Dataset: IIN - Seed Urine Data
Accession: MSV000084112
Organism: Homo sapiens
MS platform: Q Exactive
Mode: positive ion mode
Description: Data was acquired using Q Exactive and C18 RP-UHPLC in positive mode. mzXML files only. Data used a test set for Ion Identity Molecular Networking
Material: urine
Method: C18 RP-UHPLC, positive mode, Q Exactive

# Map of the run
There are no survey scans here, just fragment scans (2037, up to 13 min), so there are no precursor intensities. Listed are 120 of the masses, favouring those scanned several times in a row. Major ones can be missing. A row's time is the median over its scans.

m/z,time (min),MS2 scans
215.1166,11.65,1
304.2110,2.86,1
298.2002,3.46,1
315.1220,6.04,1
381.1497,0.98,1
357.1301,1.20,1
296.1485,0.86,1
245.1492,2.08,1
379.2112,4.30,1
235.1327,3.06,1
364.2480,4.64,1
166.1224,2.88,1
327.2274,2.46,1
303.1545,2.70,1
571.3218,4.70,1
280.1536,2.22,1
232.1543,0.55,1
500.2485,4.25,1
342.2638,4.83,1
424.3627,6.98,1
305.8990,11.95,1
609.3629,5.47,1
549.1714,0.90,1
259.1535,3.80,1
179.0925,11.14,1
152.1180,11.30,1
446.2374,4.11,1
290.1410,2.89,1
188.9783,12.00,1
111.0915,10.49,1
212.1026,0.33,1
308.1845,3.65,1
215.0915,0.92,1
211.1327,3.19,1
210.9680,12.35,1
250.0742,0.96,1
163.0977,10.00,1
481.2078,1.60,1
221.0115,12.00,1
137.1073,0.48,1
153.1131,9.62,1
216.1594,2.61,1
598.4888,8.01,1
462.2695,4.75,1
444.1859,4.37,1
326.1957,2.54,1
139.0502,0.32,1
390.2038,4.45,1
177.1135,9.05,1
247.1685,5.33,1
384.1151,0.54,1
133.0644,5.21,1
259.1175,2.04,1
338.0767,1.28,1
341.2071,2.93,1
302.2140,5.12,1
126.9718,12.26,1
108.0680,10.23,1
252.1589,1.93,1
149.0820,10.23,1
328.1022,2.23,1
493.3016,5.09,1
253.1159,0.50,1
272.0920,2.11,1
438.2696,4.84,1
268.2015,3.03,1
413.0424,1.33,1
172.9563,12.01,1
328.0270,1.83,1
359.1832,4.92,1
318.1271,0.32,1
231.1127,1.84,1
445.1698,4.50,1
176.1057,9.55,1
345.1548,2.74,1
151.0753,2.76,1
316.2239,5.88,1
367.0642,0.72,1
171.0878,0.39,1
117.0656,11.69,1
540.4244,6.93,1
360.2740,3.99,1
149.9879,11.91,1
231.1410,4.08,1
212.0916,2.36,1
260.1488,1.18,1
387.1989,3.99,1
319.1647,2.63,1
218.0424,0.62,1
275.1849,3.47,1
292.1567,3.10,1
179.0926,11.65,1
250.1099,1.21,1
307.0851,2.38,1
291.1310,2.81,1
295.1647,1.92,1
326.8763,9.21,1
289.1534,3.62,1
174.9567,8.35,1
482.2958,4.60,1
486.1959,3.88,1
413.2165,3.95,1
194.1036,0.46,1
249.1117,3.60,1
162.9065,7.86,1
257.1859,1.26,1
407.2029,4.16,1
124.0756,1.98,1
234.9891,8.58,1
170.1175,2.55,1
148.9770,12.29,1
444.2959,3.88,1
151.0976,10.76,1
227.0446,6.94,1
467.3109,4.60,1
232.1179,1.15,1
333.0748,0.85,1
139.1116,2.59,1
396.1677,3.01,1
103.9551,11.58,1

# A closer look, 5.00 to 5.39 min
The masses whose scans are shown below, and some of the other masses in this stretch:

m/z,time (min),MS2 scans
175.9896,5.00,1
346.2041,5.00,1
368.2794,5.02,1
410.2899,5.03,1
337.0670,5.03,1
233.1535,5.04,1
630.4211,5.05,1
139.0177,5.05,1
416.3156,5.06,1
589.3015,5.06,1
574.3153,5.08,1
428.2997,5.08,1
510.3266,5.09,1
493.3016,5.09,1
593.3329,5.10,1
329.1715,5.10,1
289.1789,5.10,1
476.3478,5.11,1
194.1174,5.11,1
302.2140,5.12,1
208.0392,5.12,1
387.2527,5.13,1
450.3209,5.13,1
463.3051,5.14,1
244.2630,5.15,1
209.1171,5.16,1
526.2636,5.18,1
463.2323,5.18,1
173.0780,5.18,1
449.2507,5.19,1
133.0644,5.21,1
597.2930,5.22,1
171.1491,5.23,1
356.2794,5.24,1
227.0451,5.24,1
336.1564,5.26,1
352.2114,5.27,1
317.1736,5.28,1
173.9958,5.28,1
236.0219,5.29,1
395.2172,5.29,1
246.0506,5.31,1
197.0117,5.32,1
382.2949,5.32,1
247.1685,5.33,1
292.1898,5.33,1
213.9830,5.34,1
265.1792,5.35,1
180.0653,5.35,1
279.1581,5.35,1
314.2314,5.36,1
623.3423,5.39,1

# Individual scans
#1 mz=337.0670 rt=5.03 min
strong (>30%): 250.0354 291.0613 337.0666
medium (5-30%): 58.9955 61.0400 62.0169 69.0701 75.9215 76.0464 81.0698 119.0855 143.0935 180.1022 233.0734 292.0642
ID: Best formula C15H16N2O3S2 as [M+H]+; not identified further.
Peak formulas, by exact mass:
337.0666 precursor
291.0613 C14H15N2OS2+ (loss of CH2O2)
250.0354 C12H12NOS2+ (loss of C3H5NO2)
233.0734 C12H13N2OS+
180.1022 C10H14NO2+
119.0855 C9H11+
81.0698 C6H9+
69.0701 C5H9+
58.9955 C2H3S+

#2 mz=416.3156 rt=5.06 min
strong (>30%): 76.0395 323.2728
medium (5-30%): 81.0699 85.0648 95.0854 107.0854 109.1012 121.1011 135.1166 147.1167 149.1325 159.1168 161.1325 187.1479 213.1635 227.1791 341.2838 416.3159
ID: Composition C26H42NO3+; not identified further. Confidence 1.00.
Peak formulas, by exact mass:
416.3159 precursor
341.2838 C24H37O+ (loss of C2H5NO2)
323.2728 C24H35+ (loss of C2H7NO3)
227.1791 C17H23+
213.1635 C16H21+
187.1479 C14H19+
161.1325 C12H17+
159.1168 C12H15+
149.1325 C11H17+
147.1167 C11H15+
135.1166 C10H15+
121.1011 C9H13+
109.1012 C8H13+
107.0854 C8H11+
95.0854 C7H11+
85.0648 C5H9O+
81.0699 C6H9+
76.0395 C2H6NO2+

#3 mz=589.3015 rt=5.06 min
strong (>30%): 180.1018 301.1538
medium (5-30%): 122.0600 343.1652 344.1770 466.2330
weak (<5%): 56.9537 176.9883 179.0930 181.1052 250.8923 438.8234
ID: C33H41N4O6+; most likely C33H40N4O6 as [M+H]+. No structure assigned. Confidence 0.96. Likely class: Tetrapyrroles and derivatives.
Candidates for C33H40N4O6 [M+H]+, with the chance of each:
0.23 C=CC1=C(C)C(Cc2[nH]c(Cc3[nH]c(CC4NC(=O)C(C)=C4C=C)c(C)c3CCC(=O)O)c(CCC(=O)O)c2C)NC1=O
0.03 CCC1=C(C)C(=O)NC1=Cc1[nH]c(Cc2[nH]c(C=C3NC(=O)C(C)=C3CC)c(C)c2CCC(=O)O)c(CCC(=O)O)c1C
0.03 C=CC1=C(C)C(Cc2[nH]c(Cc3[nH]c(CC4NC(=O)C(C=C)=C4C)c(C)c3CCC(=O)O)c(CCC(=O)O)c2C)NC1=O (in silico)
0.71 none of these
Peak formulas, by exact mass:
466.2330 C26H32N3O5+
343.1652 C19H23N2O4+
301.1538 C17H21N2O3+
180.1018 C10H14NO2+
122.0600 C7H8NO+

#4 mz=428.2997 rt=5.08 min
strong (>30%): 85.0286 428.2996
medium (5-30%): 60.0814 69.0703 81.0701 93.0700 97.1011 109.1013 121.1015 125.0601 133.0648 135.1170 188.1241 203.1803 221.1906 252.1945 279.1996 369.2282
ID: acylcarnitine; CAR 16:2;O2; C23H41NO6; [M+H]+.
Peak formulas, by exact mass:
428.2996 precursor
369.2282 C20H33O6+ (loss of C3H9N)
221.1906 C15H25O+
203.1803 C15H23+
135.1170 C10H15+
133.0648 C9H9O+
125.0601 C7H9O2+
121.1015 C9H13+
109.1013 C8H13+
97.1011 C7H13+
93.0700 C7H9+
85.0286 C4H5O2+
81.0701 C6H9+
69.0703 C5H9+
60.0814 C3H10N+

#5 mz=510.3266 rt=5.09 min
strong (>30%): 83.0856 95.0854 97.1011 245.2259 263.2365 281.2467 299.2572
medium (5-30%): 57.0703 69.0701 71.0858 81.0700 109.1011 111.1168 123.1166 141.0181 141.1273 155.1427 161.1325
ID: C24H48NO10+; most likely C24H44O10 as [M+NH4]+. No structure assigned. Confidence 0.93.
Peak formulas, by exact mass:
299.2572 C18H35O3+
281.2467 C18H33O2+
263.2365 C18H31O+
245.2259 C18H29+
161.1325 C12H17+
155.1427 C10H19O+
141.1273 C9H17O+
141.0181 C6H5O4+
123.1166 C9H15+
111.1168 C8H15+
109.1011 C8H13+
97.1011 C7H13+
95.0854 C7H11+
83.0856 C6H11+
81.0700 C6H9+
71.0858 C5H11+
69.0701 C5H9+
57.0703 C4H9+

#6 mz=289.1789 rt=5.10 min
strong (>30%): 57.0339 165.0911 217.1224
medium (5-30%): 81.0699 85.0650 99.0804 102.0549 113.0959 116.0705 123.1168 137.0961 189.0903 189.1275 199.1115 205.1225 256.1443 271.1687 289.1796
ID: Tentative composition C18H25O3+. Confidence 0.83.
Peak formulas, by exact mass:
289.1796 precursor
271.1687 C18H23O2+ (loss of H2O)
217.1224 C14H17O2+ (loss of C4H8O)
205.1225 C13H17O2+ (loss of C5H8O)
199.1115 C14H15O+ (loss of C4H10O2)
189.1275 C13H17O+
189.0903 C12H13O2+
165.0911 C10H13O2+
137.0961 C9H13O+
123.1168 C9H15+
113.0959 C7H13O+
99.0804 C6H11O+
85.0650 C5H9O+
81.0699 C6H9+
57.0339 C3H5O+

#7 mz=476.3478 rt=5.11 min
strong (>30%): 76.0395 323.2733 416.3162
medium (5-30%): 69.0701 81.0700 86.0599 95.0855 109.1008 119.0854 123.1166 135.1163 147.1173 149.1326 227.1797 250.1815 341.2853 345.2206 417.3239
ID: C27H46N3O4+; most likely C27H45N3O4 as [M+H]+. No structure assigned. Confidence 0.90.
Candidates for C27H45N3O4 [M+H]+, with the chance of each:
0.15 CC(CCC(=O)NCC(=O)O)C1CCC2C3CCC4CC(NC(N)=O)CCC4(C)C3CCC12C (in silico)
0.85 none of these
Peak formulas, by exact mass:
416.3162 C26H42NO3+ (loss of CH4N2O)
341.2853 C24H37O+
323.2733 C24H35+
227.1797 C17H23+
149.1326 C11H17+
147.1173 C11H15+
135.1163 C10H15+
123.1166 C9H15+
119.0854 C9H11+
109.1008 C8H13+
95.0855 C7H11+
86.0599 C4H8NO+
81.0700 C6H9+
76.0395 C2H6NO2+
69.0701 C5H9+

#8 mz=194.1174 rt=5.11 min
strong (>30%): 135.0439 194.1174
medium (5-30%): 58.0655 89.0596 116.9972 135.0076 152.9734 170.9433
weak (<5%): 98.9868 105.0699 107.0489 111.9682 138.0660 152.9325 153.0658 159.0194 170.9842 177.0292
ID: Composition C11H16NO2+; not identified further. Confidence 0.96.
Peak formulas, by exact mass:
194.1174 precursor
135.0439 C8H7O2+ (loss of C3H9N)
107.0489 C7H7O+ (loss of C4H9NO)
58.0655 C3H8N+

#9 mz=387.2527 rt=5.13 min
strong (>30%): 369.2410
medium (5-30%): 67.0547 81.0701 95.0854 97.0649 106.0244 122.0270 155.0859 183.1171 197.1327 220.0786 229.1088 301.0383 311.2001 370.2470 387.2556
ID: Composition C24H35O4+; not identified further. Confidence 1.00.
Peak formulas, by exact mass:
387.2556 precursor
369.2410 C24H33O3+ (loss of H2O)
311.2001 C21H27O2+ (loss of C3H8O2)
197.1327 C15H17+
183.1171 C14H15+
155.0859 C12H11+
97.0649 C6H9O+
95.0854 C7H11+
81.0701 C6H9+
67.0547 C5H7+

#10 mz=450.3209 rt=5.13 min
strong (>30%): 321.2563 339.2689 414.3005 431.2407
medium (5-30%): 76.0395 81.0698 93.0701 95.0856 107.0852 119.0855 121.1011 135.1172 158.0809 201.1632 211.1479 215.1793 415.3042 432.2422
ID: Glycoursodeoxycholic acid, CC(CCC(=O)NCC(=O)O)C1CCC2C3C(O)CC4CC(O)CCC4(C)C3CCC12C or a close isomer (C26H43NO5, [M+H]+). Confidence 0.95.
Peak formulas, by exact mass:
414.3005 C26H40NO3+ (loss of 2 H2O)
339.2689 C24H35O+
321.2563 C24H33+
215.1793 C16H23+
211.1479 C16H19+
201.1632 C15H21+
158.0809 C7H12NO3+
135.1172 C10H15+
121.1011 C9H13+
119.0855 C9H11+
107.0852 C8H11+
95.0856 C7H11+
93.0701 C7H9+
81.0698 C6H9+
76.0395 C2H6NO2+

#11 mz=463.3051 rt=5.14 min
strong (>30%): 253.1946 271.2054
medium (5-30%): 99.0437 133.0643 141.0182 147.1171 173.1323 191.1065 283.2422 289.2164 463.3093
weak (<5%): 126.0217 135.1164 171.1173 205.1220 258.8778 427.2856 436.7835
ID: C27H43O6+; most likely C27H42O6 as [M+H]+. No structure assigned. Confidence 0.90.
Peak formulas, by exact mass:
463.3093 precursor
427.2856 C27H39O4+ (loss of 2 H2O)
289.2164 C19H29O2+
283.2422 C21H31+
271.2054 C19H27O+
253.1946 C19H25+
205.1220 C13H17O2+
191.1065 C12H15O2+
173.1323 C13H17+
171.1173 C13H15+
147.1171 C11H15+
141.0182 C6H5O4+
135.1164 C10H15+
133.0643 C9H9O+
99.0437 C5H7O2+

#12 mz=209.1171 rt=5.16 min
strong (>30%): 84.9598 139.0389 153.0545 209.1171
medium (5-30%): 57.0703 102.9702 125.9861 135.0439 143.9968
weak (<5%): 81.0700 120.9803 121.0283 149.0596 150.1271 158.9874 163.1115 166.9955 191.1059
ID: Composition C12H17O3+; not identified further. Confidence 1.00.
Candidates for C12H16O3 [M+H]+, with the chance of each:
0.10 1-(2,4-dihydroxyphenyl)-3-methylpentan-1-one, CCC(C)CC(=O)c1ccc(O)cc1O
0.03 1-(2,4-dihydroxyphenyl)-3,3-dimethylbutan-1-one, CC(C)(C)CC(=O)c1ccc(O)cc1O
0.87 none of these
Peak formulas, by exact mass:
209.1171 precursor
153.0545 C8H9O3+ (loss of C4H8)
149.0596 C9H9O2+ (loss of C3H8O)
139.0389 C7H7O3+ (loss of C5H10)
135.0439 C8H7O2+ (loss of C4H10O)
121.0283 C7H5O2+ (loss of C5H12O)
57.0703 C4H9+

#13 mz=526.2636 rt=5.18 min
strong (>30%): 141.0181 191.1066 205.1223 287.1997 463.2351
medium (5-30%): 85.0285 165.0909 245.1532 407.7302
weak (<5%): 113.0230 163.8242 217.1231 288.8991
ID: C26H40NO10+; most likely C26H36O10 as [M+NH4]+. No structure assigned. Confidence 0.93.
Peak formulas, by exact mass:
287.1997 C19H27O2+
245.1532 C16H21O2+
217.1231 C14H17O2+
205.1223 C13H17O2+
191.1066 C12H15O2+
165.0909 C10H13O2+
141.0181 C6H5O4+
113.0230 C5H5O3+
85.0285 C4H5O2+

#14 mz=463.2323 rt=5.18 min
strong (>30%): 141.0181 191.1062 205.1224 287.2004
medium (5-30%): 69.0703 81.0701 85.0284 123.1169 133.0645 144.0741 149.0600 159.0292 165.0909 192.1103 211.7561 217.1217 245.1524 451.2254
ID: Composition C25H35O8+; not identified further. Confidence 0.98.
Peak formulas, by exact mass:
287.2004 C19H27O2+
245.1524 C16H21O2+
217.1217 C14H17O2+
205.1224 C13H17O2+
191.1062 C12H15O2+
165.0909 C10H13O2+
159.0292 C6H7O5+
149.0600 C9H9O2+
141.0181 C6H5O4+
133.0645 C9H9O+
123.1169 C9H15+
85.0284 C4H5O2+
81.0701 C6H9+
69.0703 C5H9+

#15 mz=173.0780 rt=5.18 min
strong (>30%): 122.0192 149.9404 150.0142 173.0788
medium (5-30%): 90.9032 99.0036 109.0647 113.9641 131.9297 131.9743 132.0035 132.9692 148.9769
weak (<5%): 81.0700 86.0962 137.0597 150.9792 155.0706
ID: Tentative composition C6H14NaO4+. The call may need more than this one scan. Some main peaks are unassigned, so the spectrum may be mixed.

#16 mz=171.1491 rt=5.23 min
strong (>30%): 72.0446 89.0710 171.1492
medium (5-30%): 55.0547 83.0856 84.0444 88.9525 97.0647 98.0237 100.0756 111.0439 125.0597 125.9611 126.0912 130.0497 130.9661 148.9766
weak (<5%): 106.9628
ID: Composition C9H19N2O+; not identified further. Confidence 0.96.
Candidates for C9H18N2O [M+H]+, with the chance of each:
0.36 3-Cyclohexyl-1,1-dimethylurea, CN(C)C(=O)NC1CCCCC1
0.64 none of these
Peak formulas, by exact mass:
171.1492 precursor
126.0912 C7H12NO+ (loss of C2H7N)
100.0756 C5H10NO+ (loss of C4H9N)
97.0647 C6H9O+ (loss of C3H10N2)
89.0710 C3H9N2O+ (loss of C6H10)
84.0444 C4H6NO+ (loss of C5H13N)
83.0856 C6H11+ (loss of C3H8N2O)
72.0446 C3H6NO+ (loss of C6H13N)
55.0547 C4H7+

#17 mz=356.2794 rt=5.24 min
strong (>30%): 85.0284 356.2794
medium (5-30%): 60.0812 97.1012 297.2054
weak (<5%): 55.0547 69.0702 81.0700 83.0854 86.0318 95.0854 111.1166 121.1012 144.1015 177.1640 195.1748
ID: Lipid: CAR 13:1 (C20H37NO4, [M+H]+).
Peak formulas, by exact mass:
356.2794 precursor
297.2054 C17H29O4+ (loss of C3H9N)
97.1012 C7H13+
85.0284 C4H5O2+
83.0854 C6H11+
69.0702 C5H9+
60.0812 C3H10N+

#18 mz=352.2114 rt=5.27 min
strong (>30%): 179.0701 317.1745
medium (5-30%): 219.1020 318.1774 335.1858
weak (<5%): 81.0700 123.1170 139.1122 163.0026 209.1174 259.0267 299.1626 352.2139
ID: Composition C19H30NO5+; not identified further. Confidence 1.00.
Peak formulas, by exact mass:
352.2139 precursor
335.1858 C19H27O5+ (loss of NH3)
317.1745 C19H25O4+ (loss of H2O + NH3)
219.1020 C13H15O3+
179.0701 C10H11O3+

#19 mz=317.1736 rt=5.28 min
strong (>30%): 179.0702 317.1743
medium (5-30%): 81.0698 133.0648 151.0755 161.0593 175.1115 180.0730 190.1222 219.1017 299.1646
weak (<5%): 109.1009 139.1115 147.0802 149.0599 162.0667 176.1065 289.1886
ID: C19H25O4+; most likely C19H24O4 as [M+H]+. No structure assigned. Confidence 0.84.
Peak formulas, by exact mass:
317.1743 precursor
299.1646 C19H23O3+ (loss of H2O)
219.1017 C13H15O3+ (loss of C6H10O)
179.0702 C10H11O3+
175.1115 C12H15O+
161.0593 C10H9O2+
151.0755 C9H11O2+
149.0599 C9H9O2+
147.0802 C10H11O+
139.1115 C9H15O+
133.0648 C9H9O+
109.1009 C8H13+
81.0698 C6H9+

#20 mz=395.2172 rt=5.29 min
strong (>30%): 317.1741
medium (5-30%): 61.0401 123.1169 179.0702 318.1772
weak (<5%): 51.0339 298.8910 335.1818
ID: Fragments with one fitting formula: 123.1169 C9H15+. Formula candidates: C20H31N2O6+, score 0.47.

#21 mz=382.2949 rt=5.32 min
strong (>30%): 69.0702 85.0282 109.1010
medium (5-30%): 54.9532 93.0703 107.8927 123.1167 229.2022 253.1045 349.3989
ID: Composition C22H40NO4+; not identified further. Confidence 1.00.
Peak formulas, by exact mass:
123.1167 C9H15+
109.1010 C8H13+
93.0703 C7H9+
85.0282 C4H5O2+
69.0702 C5H9+

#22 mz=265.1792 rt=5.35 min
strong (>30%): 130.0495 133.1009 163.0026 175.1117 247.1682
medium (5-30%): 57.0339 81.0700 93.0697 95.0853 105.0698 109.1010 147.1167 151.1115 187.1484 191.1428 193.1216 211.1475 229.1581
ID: Composition C16H25O3+; not identified further. Confidence 0.94.
Peak formulas, by exact mass:
247.1682 C16H23O2+ (loss of H2O)
229.1581 C16H21O+ (loss of 2 H2O)
211.1475 C16H19+ (loss of 3 H2O)
193.1216 C12H17O2+ (loss of C4H8O)
191.1428 C13H19O+ (loss of C3H6O2)
187.1484 C14H19+ (loss of C2H6O3)
175.1117 C12H15O+ (loss of C4H10O2)
151.1115 C10H15O+
147.1167 C11H15+
133.1009 C10H13+
109.1010 C8H13+
105.0698 C8H9+
95.0853 C7H11+
93.0697 C7H9+
81.0700 C6H9+
57.0339 C3H5O+

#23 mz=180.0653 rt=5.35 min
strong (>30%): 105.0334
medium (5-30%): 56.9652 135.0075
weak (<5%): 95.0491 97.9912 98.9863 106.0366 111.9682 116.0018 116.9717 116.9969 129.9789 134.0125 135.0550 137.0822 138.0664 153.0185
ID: Composition C9H10NO3+; not identified further. Confidence 1.00. Likely class: Benzene and substituted derivatives.
Peak formulas, by exact mass:
105.0334 C7H5O+ (loss of C2H5NO2)

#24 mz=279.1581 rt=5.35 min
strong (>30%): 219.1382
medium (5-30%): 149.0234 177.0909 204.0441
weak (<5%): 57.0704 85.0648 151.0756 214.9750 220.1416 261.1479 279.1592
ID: Composition C16H23O4+; not identified further. Confidence 1.00.
Peak formulas, by exact mass:
279.1592 precursor
219.1382 C14H19O2+ (loss of C2H4O2)
177.0909 C11H13O2+
149.0234 C8H5O3+

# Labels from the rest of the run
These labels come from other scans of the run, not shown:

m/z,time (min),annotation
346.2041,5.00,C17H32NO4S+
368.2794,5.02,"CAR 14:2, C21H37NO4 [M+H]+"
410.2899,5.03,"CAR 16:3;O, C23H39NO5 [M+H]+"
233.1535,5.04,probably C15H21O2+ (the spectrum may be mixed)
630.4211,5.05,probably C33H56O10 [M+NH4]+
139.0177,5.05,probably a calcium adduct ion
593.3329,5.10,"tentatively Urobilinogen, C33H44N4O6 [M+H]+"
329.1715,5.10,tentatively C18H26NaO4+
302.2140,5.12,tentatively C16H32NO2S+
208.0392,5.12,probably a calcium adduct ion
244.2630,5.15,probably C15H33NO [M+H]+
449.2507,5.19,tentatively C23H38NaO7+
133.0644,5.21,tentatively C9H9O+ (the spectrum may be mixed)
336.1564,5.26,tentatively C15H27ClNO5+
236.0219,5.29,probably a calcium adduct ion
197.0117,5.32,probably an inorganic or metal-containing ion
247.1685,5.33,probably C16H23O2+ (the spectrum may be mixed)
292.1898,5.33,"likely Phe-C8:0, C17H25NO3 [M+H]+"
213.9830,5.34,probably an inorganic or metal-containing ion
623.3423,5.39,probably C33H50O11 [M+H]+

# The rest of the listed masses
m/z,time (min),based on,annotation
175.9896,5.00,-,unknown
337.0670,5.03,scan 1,probably C15H16N2O3S2 [M+H]+
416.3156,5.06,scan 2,C26H42NO3+
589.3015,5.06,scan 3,probably C33H40N4O6 [M+H]+
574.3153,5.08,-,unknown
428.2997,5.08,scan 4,"CAR 16:2;O2, C23H41NO6 [M+H]+"
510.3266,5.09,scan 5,probably C24H44O10 [M+NH4]+
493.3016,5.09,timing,probably [M+H]+ of the molecule that gives 510.3266 (C24H44O10)
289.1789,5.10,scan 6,tentatively C18H25O3+
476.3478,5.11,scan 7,probably C27H45N3O4 [M+H]+
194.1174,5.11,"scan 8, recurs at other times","C11H16NO2+ (perhaps background, or a peak's tail)"
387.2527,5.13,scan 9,C24H35O4+
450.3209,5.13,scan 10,"Glycoursodeoxycholic acid or an isomer, C26H43NO5 [M+H]+"
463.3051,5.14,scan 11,probably C27H42O6 [M+H]+
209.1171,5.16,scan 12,C12H17O3+
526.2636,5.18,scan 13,probably C26H36O10 [M+NH4]+
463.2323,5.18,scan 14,C25H35O8+
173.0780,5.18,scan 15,tentatively C6H14NaO4+ (the spectrum may be mixed)
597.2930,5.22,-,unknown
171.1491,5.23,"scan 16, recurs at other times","C9H19N2O+ (perhaps background, or a peak's tail)"
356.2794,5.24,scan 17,"CAR 13:1, C20H37NO4 [M+H]+"
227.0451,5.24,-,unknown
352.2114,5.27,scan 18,C19H30NO5+
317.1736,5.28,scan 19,probably C19H24O4 [M+H]+
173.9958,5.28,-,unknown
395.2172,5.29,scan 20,unknown
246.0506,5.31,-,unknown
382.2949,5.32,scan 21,C22H40NO4+
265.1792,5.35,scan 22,C16H25O3+
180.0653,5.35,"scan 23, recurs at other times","C9H10NO3+ (perhaps background, or a peak's tail)"
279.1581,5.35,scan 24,C16H23O4+
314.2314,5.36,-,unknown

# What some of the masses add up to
- At 5.09 min, 2 masses probably come from one molecule, C24H44O10: 510.3266 [M+NH4]+ and 493.3016 [M+H]+.